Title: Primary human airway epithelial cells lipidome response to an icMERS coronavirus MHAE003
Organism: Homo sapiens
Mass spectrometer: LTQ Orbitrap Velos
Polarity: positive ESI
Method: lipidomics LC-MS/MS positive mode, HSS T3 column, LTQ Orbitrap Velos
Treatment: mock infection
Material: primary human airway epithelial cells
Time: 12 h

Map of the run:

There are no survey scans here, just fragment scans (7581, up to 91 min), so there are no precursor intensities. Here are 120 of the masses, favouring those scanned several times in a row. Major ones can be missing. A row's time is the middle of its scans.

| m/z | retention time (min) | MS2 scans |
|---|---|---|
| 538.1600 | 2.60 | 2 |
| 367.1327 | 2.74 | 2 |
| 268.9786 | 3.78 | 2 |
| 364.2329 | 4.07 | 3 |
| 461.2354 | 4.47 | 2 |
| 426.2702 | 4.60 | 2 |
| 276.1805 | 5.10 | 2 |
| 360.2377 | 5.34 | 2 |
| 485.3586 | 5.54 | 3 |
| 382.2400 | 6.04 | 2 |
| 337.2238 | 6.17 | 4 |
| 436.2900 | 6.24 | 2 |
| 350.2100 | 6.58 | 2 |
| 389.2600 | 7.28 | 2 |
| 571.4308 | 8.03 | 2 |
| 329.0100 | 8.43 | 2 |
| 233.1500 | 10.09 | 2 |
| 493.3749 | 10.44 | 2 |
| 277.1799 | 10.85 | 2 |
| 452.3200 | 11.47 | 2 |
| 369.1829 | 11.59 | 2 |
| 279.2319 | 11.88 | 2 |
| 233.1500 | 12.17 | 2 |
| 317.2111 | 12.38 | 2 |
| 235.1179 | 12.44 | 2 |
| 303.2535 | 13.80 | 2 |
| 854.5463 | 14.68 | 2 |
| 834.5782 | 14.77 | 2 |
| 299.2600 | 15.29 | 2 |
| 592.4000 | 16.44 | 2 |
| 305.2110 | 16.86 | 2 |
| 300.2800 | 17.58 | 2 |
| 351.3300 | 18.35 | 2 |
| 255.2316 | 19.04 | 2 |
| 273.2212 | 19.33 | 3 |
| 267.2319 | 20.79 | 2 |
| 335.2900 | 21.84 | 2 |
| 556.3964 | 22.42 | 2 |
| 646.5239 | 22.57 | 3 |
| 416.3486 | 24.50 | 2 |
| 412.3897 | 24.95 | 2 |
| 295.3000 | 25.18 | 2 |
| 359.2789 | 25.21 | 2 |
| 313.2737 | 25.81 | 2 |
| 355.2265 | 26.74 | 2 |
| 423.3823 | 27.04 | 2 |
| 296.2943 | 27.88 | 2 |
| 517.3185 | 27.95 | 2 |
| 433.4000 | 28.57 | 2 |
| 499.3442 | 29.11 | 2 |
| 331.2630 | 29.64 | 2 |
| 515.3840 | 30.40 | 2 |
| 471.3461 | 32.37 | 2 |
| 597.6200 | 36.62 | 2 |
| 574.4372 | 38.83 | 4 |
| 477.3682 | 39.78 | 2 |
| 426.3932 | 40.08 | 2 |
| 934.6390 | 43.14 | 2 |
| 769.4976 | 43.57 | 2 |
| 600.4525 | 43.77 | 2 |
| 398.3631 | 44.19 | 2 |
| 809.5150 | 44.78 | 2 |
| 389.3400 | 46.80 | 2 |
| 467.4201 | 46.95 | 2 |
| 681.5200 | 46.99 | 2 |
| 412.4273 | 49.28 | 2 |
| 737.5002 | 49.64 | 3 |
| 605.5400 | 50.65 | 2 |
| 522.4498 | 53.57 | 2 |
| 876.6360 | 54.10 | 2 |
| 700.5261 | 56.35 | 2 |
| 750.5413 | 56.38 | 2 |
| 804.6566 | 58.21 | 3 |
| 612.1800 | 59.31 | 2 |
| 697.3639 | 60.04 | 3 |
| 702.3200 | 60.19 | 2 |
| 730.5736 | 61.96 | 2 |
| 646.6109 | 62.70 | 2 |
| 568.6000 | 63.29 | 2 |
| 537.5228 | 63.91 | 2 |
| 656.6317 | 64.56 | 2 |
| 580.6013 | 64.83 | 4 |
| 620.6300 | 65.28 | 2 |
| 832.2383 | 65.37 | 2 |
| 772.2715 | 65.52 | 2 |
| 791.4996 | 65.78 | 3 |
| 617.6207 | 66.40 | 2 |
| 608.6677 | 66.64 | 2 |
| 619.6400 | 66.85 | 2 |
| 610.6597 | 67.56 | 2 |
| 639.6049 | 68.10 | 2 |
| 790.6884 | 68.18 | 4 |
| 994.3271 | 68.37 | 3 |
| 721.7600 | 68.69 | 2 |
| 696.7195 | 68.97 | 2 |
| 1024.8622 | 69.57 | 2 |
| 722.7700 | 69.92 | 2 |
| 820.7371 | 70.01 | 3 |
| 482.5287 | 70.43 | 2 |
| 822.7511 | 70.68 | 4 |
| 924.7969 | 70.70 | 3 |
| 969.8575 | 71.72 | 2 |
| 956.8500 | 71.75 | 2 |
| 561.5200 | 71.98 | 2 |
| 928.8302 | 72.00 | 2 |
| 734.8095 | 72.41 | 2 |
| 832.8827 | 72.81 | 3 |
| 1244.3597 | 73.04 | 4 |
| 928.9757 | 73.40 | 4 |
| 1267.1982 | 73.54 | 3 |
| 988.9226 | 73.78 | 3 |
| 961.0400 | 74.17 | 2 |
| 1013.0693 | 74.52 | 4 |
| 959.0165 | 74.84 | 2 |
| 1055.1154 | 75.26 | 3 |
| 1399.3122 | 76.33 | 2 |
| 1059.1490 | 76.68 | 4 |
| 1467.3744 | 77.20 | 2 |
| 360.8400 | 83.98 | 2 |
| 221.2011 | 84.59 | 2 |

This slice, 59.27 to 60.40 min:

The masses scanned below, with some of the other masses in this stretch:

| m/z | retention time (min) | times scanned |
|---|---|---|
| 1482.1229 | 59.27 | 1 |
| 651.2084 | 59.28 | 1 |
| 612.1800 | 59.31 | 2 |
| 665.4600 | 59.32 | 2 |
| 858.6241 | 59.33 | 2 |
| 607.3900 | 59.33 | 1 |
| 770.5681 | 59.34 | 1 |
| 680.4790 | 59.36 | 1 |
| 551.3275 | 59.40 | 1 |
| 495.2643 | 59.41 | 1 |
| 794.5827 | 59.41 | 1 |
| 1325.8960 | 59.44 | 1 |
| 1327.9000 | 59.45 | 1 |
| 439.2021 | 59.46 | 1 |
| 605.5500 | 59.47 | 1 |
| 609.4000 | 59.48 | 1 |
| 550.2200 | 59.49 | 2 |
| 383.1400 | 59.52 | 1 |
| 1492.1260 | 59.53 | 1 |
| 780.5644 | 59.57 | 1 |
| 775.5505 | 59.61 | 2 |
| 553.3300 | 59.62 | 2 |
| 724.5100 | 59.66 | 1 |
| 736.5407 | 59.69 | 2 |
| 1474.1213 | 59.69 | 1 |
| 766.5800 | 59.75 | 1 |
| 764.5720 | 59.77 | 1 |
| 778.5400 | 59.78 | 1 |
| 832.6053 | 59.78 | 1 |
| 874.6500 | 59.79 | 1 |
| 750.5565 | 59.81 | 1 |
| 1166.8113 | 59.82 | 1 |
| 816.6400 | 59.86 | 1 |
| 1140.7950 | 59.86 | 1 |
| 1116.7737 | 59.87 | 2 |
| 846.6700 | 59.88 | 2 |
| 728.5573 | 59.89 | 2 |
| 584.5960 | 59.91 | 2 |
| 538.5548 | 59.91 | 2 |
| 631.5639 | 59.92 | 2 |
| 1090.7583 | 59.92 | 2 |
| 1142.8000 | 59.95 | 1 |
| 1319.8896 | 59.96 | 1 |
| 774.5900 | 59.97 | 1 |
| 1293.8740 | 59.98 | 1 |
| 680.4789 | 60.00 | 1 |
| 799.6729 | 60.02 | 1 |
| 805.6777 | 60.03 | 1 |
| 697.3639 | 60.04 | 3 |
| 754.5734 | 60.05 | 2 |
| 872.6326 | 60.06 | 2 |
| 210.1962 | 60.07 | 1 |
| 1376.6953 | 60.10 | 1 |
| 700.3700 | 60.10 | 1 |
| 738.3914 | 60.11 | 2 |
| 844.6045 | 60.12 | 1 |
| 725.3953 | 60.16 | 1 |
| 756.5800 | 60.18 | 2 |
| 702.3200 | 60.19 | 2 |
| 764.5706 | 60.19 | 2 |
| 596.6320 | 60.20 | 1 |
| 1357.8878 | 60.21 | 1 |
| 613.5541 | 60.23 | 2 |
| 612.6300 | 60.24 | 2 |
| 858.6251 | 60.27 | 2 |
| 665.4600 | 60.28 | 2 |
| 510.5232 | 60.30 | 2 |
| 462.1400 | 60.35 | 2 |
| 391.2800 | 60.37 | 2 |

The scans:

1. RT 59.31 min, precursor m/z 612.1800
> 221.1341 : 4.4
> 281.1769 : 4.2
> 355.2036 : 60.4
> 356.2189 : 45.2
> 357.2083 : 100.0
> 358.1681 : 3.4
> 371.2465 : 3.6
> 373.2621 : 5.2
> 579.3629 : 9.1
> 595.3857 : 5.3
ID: Reads as siloxane background ion. This scan alone may not settle the call.

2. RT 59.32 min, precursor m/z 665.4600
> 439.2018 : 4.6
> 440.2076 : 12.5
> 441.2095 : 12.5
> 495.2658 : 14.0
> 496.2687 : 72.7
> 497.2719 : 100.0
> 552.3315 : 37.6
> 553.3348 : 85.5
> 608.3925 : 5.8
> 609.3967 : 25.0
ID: Ion formula probably C42H64O4P+. The selected precursor is its M+2 isotope peak.

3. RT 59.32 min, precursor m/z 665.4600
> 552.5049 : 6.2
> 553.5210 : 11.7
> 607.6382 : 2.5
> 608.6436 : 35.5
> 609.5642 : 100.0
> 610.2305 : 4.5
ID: Ion formula probably C42H64O4P+. The selected precursor is its M+2 isotope peak.

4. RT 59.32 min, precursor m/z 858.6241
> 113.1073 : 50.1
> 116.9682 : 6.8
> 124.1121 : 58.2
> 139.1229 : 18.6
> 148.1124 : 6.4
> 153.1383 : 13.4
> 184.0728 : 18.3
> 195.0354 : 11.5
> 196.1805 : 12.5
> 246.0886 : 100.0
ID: By mass alone: 153.1383 C9H17N2+, 148.1124 C10H14N+, 139.1229 C8H15N2+, 124.1121 C8H14N+, 113.1073 C6H13N2+.

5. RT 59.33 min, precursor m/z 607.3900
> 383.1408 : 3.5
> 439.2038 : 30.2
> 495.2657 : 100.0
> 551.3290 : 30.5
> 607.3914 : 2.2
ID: C38H56O4P+; most likely C38H55O4P as [M+H]+. No structure assigned.
Peak formulas, by exact mass: m/z 607.3914 C38H56O4P+ (precursor); m/z 551.3290 C34H48O4P+ loss of C4H8; m/z 495.2657 C30H40O4P+; m/z 439.2038 C26H32O4P+
Ranked candidates for C38H55O4P [M+H]+: CC(C)(C)c1ccc(OP(=O)(Oc2ccc(C(C)(C)C)cc2C(C)(C)C)Oc2ccc(C(C)(C)C)cc2C(C)(C)C)cc1 (in silico) 16%; (2-tert-butylphenyl) bis(2,4-ditert-butylphenyl) phosphate, CC(C)(C)c1ccc(OP(=O)(Oc2ccccc2C(C)(C)C)Oc2ccc(C(C)(C)C)cc2C(C)(C)C)c(C(C)(C)C)c1 4%; other 80%

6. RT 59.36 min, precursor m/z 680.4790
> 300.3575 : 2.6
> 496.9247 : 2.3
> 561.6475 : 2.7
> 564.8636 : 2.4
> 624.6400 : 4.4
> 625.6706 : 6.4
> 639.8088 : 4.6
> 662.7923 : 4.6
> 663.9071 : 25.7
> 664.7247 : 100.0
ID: Ion formula probably C42H67NO4P+. Another ion of the same compound would help confirm this. Much of the strong signal is not assigned to this ion.

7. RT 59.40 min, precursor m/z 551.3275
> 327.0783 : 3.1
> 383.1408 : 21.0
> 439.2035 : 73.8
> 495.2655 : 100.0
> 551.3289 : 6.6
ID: C34H48O4P+; most likely C34H47O4P as [M+H]+. No structure assigned.
Peak formulas, by exact mass: m/z 551.3289 C34H48O4P+ (precursor); m/z 495.2655 C30H40O4P+ loss of C4H8; m/z 439.2035 C26H32O4P+; m/z 383.1408 C22H24O4P+
Ranked candidates for C34H47O4P [M+H]+: bis(2,4-ditert-butylphenyl) phenyl phosphate, CC(C)(C)c1ccc(OP(=O)(Oc2ccccc2)Oc2ccc(C(C)(C)C)cc2C(C)(C)C)c(C(C)(C)C)c1 28%; CC(C)(C)c1ccc(OP(=O)(Oc2ccc(C(C)(C)C)cc2)Oc2ccc(C(C)(C)C)cc2C(C)(C)C)cc1 (in silico) 3%; other 69%

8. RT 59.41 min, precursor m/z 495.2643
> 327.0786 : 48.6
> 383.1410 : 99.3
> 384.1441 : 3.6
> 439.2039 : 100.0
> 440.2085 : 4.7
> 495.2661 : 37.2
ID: [M+H]+ of C30H39O4P; best candidate, uncertain: tris(4-tert-butylphenyl) phosphate, CC(C)(C)c1ccc(OP(=O)(Oc2ccc(C(C)(C)C)cc2)Oc2ccc(C(C)(C)C)cc2)cc1.
Peak formulas, by exact mass: m/z 495.2661 C30H40O4P+ (precursor); m/z 439.2039 C26H32O4P+ loss of C4H8; m/z 383.1410 C22H24O4P+; m/z 327.0786 C18H16O4P+
Ranked candidates for C30H39O4P [M+H]+: tris(4-tert-butylphenyl) phosphate, CC(C)(C)c1ccc(OP(=O)(Oc2ccc(C(C)(C)C)cc2)Oc2ccc(C(C)(C)C)cc2)cc1 54%; Tris(tert-butylphenyl) phosphate, CC(C)(C)c1ccccc1OP(=O)(Oc1ccccc1C(C)(C)C)Oc1ccccc1C(C)(C)C 9%; tris[4-(2-methylpropyl)phenyl] phosphate, CC(C)Cc1ccc(OP(=O)(Oc2ccc(CC(C)C)cc2)Oc2ccc(CC(C)C)cc2)cc1 6%; other 31%

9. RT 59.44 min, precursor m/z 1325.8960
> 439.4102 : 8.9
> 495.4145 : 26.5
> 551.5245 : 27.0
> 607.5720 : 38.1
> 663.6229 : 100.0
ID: Ion formula probably C84H127O8P2+. Another ion of the same compound would help confirm this. Much of the strong signal is not assigned to this ion.

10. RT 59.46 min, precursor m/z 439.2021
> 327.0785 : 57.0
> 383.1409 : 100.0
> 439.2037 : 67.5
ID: C26H32O4P+; most likely C26H31O4P as [M+H]+. No structure assigned.
Peak formulas, by exact mass: m/z 439.2037 C26H32O4P+ (precursor); m/z 383.1409 C22H24O4P+ loss of C4H8; m/z 327.0785 C18H16O4P+

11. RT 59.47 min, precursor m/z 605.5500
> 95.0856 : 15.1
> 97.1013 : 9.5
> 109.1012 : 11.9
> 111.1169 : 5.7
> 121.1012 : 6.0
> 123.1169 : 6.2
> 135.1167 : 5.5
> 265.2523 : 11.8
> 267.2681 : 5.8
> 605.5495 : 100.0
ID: C39H73O4+; most likely C39H74O5 as [M+H-H2O]+. No structure assigned. Class: Glycerolipids.
Peak formulas, by exact mass: m/z 605.5495 C39H73O4+ (precursor); m/z 267.2681 C18H35O+; m/z 265.2523 C18H33O+; m/z 135.1167 C10H15+; m/z 123.1169 C9H15+; m/z 121.1012 C9H13+; m/z 111.1169 C8H15+; m/z 109.1012 C8H13+; m/z 97.1013 C7H13+; m/z 95.0856 C7H11+

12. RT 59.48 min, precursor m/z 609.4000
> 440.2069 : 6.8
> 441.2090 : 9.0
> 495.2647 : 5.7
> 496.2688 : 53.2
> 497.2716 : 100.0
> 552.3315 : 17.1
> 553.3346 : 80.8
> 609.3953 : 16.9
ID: Formula candidates: C34H57O9+, score 0.19.

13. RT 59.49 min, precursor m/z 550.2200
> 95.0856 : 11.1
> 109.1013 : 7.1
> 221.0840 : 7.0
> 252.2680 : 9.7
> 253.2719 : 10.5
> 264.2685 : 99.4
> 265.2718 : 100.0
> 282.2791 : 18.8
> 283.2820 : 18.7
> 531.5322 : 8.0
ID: By mass alone: 109.1013 C8H13+, 95.0856 C7H11+.

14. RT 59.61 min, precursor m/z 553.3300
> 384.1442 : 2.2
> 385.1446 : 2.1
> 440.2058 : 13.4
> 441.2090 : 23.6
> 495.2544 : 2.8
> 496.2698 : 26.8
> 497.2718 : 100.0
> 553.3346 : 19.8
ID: Formula candidates: C37H45O4+, score 0.16.

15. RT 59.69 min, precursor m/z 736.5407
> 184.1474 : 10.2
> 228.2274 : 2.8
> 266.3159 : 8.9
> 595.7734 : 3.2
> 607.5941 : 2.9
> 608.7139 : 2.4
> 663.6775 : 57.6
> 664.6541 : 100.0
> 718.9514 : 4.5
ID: Ion formula probably C51H71NNaO+. This scan alone may not settle the call. Much of the strong signal is not assigned to this ion.

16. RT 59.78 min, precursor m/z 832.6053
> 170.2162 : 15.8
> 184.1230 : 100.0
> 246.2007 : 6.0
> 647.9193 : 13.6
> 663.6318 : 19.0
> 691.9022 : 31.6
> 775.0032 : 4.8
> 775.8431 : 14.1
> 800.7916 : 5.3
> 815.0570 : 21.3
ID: Ion formula probably C45H87NO10P+.

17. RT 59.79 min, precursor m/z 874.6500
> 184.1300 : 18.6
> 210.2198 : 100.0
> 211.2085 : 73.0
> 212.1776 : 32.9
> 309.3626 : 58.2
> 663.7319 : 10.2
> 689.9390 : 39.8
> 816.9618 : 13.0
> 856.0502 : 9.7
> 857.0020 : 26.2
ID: Ion formula probably C48H93NO10P+. This scan alone may not settle the call. Much of the strong signal is not assigned to this ion.

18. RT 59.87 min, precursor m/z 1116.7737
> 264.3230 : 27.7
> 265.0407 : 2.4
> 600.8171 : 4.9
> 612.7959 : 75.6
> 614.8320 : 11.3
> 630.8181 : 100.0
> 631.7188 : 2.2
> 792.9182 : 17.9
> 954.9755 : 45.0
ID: Ion formula probably C60H110NO17+. This scan alone may not settle the call. Much of the strong signal is not assigned to this ion.

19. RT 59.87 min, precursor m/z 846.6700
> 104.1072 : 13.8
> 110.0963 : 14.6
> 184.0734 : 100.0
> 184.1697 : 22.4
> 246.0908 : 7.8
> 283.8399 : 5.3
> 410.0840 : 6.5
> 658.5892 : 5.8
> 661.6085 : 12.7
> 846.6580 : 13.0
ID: By mass alone: 110.0963 C7H12N+, 104.1072 C5H14NO+.

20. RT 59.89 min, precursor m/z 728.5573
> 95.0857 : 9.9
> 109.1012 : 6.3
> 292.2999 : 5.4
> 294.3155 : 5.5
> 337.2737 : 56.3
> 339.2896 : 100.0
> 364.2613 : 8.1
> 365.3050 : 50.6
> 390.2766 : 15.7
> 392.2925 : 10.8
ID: C41H79NO7P+; most likely C41H78NO7P as [M+H]+. No structure assigned.
Peak formulas, by exact mass: m/z 365.3050 C23H41O3+; m/z 339.2896 C21H39O3+; m/z 337.2737 C21H37O3+; m/z 294.3155 C20H40N+; m/z 292.2999 C20H38N+; m/z 109.1012 C8H13+; m/z 95.0857 C7H11+

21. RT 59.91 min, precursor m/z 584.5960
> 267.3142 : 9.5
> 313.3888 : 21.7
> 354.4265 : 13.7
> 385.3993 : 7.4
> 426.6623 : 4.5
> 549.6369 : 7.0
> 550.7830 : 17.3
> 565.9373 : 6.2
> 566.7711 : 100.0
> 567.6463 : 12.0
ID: Ion formula probably C37H78NO3+. This scan alone may not settle the call. Much of the strong signal is not assigned to this ion.

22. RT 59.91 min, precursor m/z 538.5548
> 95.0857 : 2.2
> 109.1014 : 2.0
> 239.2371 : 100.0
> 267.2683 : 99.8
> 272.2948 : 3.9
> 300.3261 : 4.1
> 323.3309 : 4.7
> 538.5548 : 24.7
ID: Ion formula C35H72NO2+; adduct and structure open.
Peak formulas, by exact mass: m/z 538.5548 C35H72NO2+ (precursor); m/z 323.3309 C22H43O+; m/z 300.3261 C19H42NO+; m/z 267.2683 C18H35O+; m/z 239.2371 C16H31O+

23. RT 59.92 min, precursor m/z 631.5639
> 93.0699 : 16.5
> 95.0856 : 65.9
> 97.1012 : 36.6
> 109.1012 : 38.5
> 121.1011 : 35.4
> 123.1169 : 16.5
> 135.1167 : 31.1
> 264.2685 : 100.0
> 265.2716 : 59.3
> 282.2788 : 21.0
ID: Ion formula probably C41H75O4+. This scan alone may not settle the call.
Peak formulas, by exact mass: m/z 135.1167 C10H15+; m/z 123.1169 C9H15+; m/z 121.1011 C9H13+; m/z 109.1012 C8H13+; m/z 97.1012 C7H13+; m/z 95.0856 C7H11+; m/z 93.0699 C7H9+

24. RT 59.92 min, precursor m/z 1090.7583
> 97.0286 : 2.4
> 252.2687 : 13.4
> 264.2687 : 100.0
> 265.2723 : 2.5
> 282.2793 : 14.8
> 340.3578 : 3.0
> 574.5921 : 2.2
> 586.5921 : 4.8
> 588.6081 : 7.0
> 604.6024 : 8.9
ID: Tentatively CCCCCCCCCCCCCC=CC(O)C(COC1OC(COC2OC(CO)C(OC3OC(CO)C(O)C(O)C3O)C(O)C2O)C(O)C(O)C1O)NC(=O)CCCCCCCCCCCCCCCCCCCCC or a related isomer (C58H109NO18, [M+H-H2O]+). Class: Sphingolipids.
Peak formulas, by exact mass: m/z 604.6024 C40H78NO2+; m/z 282.2793 C18H36NO+; m/z 264.2687 C18H34N+; m/z 252.2687 C17H34N+
Ranked candidates for C58H109NO18 [M+H-H2O]+: CCCCCCCCCCCCCC=CC(O)C(COC1OC(CO)C(OC2OC(CO)C(OC3OC(CO)C(O)C(O)C3O)C(O)C2O)C(O)C1O)NC(=O)CCCCCCCCCCCCCCCCCCCCC 5%; CCCCCCCCCCCCCC=CC(O)C(COC1OC(COC2OC(CO)C(OC3OC(CO)C(O)C(O)C3O)C(O)C2O)C(O)C(O)C1O)NC(=O)CCCCCCCCCCCCCCCCCCCCC 5%; other 90%

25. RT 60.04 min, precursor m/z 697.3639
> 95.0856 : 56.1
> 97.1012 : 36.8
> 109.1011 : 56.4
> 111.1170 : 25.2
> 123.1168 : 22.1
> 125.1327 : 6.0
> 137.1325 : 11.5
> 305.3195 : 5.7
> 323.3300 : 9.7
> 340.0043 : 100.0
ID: By mass alone: 137.1325 C10H17+, 125.1327 C9H17+, 123.1168 C9H15+, 111.1170 C8H15+, 109.1011 C8H13+, 97.1012 C7H13+, 95.0856 C7H11+.

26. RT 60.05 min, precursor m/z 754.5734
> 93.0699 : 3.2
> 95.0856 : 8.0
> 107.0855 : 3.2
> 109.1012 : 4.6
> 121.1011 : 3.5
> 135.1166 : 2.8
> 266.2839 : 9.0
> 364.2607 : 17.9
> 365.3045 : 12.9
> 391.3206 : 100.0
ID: Ion formula C43H81NO7P+; adduct and structure open. Class: Glycerophospholipids.
Peak formulas, by exact mass: m/z 391.3206 C25H43O3+; m/z 365.3045 C23H41O3+; m/z 364.2607 C18H39NO4P+; m/z 266.2839 C18H36N+; m/z 109.1012 C8H13+; m/z 95.0856 C7H11+

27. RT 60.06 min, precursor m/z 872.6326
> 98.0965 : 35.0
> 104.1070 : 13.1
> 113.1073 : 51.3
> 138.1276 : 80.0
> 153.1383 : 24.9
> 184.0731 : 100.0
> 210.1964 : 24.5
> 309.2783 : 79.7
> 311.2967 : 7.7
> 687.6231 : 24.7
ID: Probably PS 42:2, C48H90NO10P, as [M+H]+.
Peak formulas, by exact mass: m/z 309.2783 C20H37O2+; m/z 184.0731 C5H15NO4P+; m/z 138.1276 C9H16N+; m/z 104.1070 C5H14NO+; m/z 98.0965 C6H12N+

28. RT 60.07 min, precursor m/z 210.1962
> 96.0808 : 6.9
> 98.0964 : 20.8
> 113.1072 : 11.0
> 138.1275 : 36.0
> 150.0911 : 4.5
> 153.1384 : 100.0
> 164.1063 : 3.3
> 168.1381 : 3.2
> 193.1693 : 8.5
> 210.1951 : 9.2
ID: Ion formula C12H24N3+; adduct and structure open.
Peak formulas, by exact mass: m/z 210.1951 C12H24N3+ (precursor); m/z 193.1693 C12H21N2+ loss of NH3; m/z 153.1384 C9H17N2+ loss of C3H7N; m/z 138.1275 C9H16N+ loss of C3H8N2; m/z 113.1072 C6H13N2+ loss of C6H11N; m/z 98.0964 C6H12N+; m/z 96.0808 C6H10N+

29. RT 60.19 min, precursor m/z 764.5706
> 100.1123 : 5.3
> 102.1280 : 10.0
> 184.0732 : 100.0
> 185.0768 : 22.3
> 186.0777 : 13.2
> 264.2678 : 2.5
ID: By mass alone: 102.1280 C6H16N+, 100.1123 C6H14N+.

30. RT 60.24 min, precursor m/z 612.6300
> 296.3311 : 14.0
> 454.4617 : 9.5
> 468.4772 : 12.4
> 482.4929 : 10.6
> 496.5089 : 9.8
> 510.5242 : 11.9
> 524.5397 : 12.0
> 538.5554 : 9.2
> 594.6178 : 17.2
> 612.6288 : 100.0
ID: Formula candidates: C39H82NO3+, score 0.88. Top candidate: [M+H]+ of C39H81NO3. Under C39H82NO3+: assigned ions: 594.6178 C39H80NO2+, 538.5554 C35H72NO2+, 524.5397 C34H70NO2+, 510.5242 C33H68NO2+, 496.5089 C32H66NO2+, 482.4929 C31H64NO2+, 468.4772 C30H62NO2+, 454.4617 C29H60NO2+, 296.3311 C20H42N+. Precursor loses H2O to 594.6178.

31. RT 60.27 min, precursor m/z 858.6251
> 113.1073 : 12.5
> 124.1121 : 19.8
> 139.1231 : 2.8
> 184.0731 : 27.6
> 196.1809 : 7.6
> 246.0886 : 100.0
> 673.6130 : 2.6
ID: By mass alone: 124.1121 C8H14N+, 113.1073 C6H13N2+.

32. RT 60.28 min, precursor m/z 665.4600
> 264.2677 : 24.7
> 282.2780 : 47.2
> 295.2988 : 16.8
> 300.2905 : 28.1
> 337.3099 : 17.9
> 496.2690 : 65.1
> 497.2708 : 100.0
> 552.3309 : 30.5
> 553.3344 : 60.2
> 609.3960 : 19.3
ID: Ion formula probably C42H64O4P+. The selected precursor is its M+2 isotope peak.

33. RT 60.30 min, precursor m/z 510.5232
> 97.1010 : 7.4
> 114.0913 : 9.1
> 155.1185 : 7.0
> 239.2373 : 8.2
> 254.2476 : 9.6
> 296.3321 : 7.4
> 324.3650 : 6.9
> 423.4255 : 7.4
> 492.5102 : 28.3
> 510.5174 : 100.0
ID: By mass alone: 155.1185 C8H15N2O+, 97.1010 C7H13+.

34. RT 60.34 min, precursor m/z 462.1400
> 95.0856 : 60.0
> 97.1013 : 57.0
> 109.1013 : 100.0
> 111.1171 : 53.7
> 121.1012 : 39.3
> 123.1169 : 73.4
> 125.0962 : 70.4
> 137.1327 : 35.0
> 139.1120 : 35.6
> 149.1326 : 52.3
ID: Formula candidates: C22H24NO10+, score 0.20. By mass alone: 149.1326 C11H17+, 137.1327 C10H17+, 123.1169 C9H15+, 121.1012 C9H13+, 111.1171 C8H15+, 109.1013 C8H13+, 97.1013 C7H13+, 95.0856 C7H11+.

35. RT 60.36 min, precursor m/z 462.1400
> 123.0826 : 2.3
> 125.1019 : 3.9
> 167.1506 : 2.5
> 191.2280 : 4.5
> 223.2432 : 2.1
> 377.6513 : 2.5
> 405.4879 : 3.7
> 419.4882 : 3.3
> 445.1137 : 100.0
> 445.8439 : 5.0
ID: Formula candidates: C22H24NO10+, score 0.33. Precursor loses NH3 to 445.1137.

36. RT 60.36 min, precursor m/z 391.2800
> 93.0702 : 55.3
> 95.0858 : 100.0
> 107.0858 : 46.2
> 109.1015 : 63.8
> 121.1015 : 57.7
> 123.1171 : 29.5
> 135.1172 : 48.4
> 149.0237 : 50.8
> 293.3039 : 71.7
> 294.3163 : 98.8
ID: Ion formula probably C24H39O4+.
Peak formulas, by exact mass: m/z 149.0237 C8H5O3+; m/z 135.1172 C10H15+; m/z 123.1171 C9H15+; m/z 121.1015 C9H13+; m/z 109.1015 C8H13+; m/z 107.0858 C8H11+; m/z 95.0858 C7H11+; m/z 93.0702 C7H9+

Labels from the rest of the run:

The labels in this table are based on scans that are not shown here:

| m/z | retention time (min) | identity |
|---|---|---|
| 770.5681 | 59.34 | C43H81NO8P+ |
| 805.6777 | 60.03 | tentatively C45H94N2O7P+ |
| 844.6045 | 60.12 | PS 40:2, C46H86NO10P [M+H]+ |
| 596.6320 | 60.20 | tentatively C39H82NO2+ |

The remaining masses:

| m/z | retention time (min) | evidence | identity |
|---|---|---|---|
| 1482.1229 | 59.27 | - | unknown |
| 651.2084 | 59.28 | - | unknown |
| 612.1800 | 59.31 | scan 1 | probably a siloxane background ion |
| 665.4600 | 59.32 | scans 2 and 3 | perhaps an isotope peak of C42H64O4P+ |
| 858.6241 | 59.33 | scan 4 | unknown |
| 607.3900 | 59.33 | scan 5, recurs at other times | probably C38H55O4P [M+H]+ (perhaps background, or a peak's tail) |
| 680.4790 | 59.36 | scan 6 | tentatively C42H67NO4P+ (the spectrum may be mixed) |
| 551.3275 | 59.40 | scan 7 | probably C34H47O4P [M+H]+ |
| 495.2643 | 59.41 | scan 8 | tentatively tris(4-tert-butylphenyl) phosphate, C30H39O4P [M+H]+, usually a lab contaminant |
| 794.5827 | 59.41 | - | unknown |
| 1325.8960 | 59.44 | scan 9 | tentatively C84H127O8P2+ (the spectrum may be mixed) |
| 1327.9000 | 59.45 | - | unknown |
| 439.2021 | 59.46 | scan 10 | probably C26H31O4P [M+H]+ |
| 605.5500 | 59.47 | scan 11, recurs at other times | probably C39H74O5 [M+H-H2O]+ (perhaps background, or a peak's tail) |
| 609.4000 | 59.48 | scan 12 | unknown |
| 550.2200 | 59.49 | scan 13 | unknown |
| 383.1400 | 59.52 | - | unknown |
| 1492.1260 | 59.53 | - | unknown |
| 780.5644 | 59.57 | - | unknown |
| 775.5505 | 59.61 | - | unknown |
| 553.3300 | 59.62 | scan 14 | unknown |
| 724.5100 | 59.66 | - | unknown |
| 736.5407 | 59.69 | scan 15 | tentatively C51H71NNaO+ (the spectrum may be mixed) |
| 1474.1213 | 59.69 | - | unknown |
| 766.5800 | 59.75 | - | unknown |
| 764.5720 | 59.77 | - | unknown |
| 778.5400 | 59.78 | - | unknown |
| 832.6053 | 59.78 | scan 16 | tentatively C45H87NO10P+ |
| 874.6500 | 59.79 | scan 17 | tentatively C48H93NO10P+ (the spectrum may be mixed) |
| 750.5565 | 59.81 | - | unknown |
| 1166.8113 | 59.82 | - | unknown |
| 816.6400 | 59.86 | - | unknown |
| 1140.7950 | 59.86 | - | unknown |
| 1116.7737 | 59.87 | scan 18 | tentatively C60H110NO17+ (the spectrum may be mixed) |
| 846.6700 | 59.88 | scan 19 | unknown |
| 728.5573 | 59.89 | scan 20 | probably C41H78NO7P [M+H]+ |
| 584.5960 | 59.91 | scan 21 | tentatively C37H78NO3+ (the spectrum may be mixed) |
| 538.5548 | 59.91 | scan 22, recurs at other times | C35H72NO2+ (perhaps background, or a peak's tail) |
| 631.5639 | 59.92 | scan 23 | tentatively C41H75O4+ |
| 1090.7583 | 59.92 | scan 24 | tentatively CCCCCCCCCCCCCC=CC(O)C(COC1OC(COC2OC(CO)C(OC3OC(CO)C(O)C(O)C3O)C(O)C2O)C(O)C(O)C1O)NC(=O)CCCCCCCCCCCCCCCCCCCCC or an isomer, C58H109NO18 [M+H-H2O]+ |
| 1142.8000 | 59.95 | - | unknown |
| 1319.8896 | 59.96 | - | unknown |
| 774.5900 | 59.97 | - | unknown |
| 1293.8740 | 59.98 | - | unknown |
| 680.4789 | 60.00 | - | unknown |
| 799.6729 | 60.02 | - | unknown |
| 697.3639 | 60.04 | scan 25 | unknown |
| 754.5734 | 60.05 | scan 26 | C43H81NO7P+ |
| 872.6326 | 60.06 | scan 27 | likely PS 42:2, C48H90NO10P [M+H]+ |
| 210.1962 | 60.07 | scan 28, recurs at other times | C12H24N3+ (perhaps background, or a peak's tail) |
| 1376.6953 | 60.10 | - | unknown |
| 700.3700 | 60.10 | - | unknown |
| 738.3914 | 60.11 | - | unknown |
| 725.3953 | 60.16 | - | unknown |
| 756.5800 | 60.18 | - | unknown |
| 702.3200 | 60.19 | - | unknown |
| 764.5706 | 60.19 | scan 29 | unknown |
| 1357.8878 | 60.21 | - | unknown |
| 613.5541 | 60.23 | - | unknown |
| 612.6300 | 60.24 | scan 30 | unknown |
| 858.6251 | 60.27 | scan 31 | unknown |
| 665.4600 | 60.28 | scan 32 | perhaps an isotope peak of C42H64O4P+ |
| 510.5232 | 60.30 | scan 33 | unknown |
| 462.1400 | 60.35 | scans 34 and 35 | unknown |
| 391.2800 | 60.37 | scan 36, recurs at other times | tentatively C24H39O4+ (perhaps background, or a peak's tail) |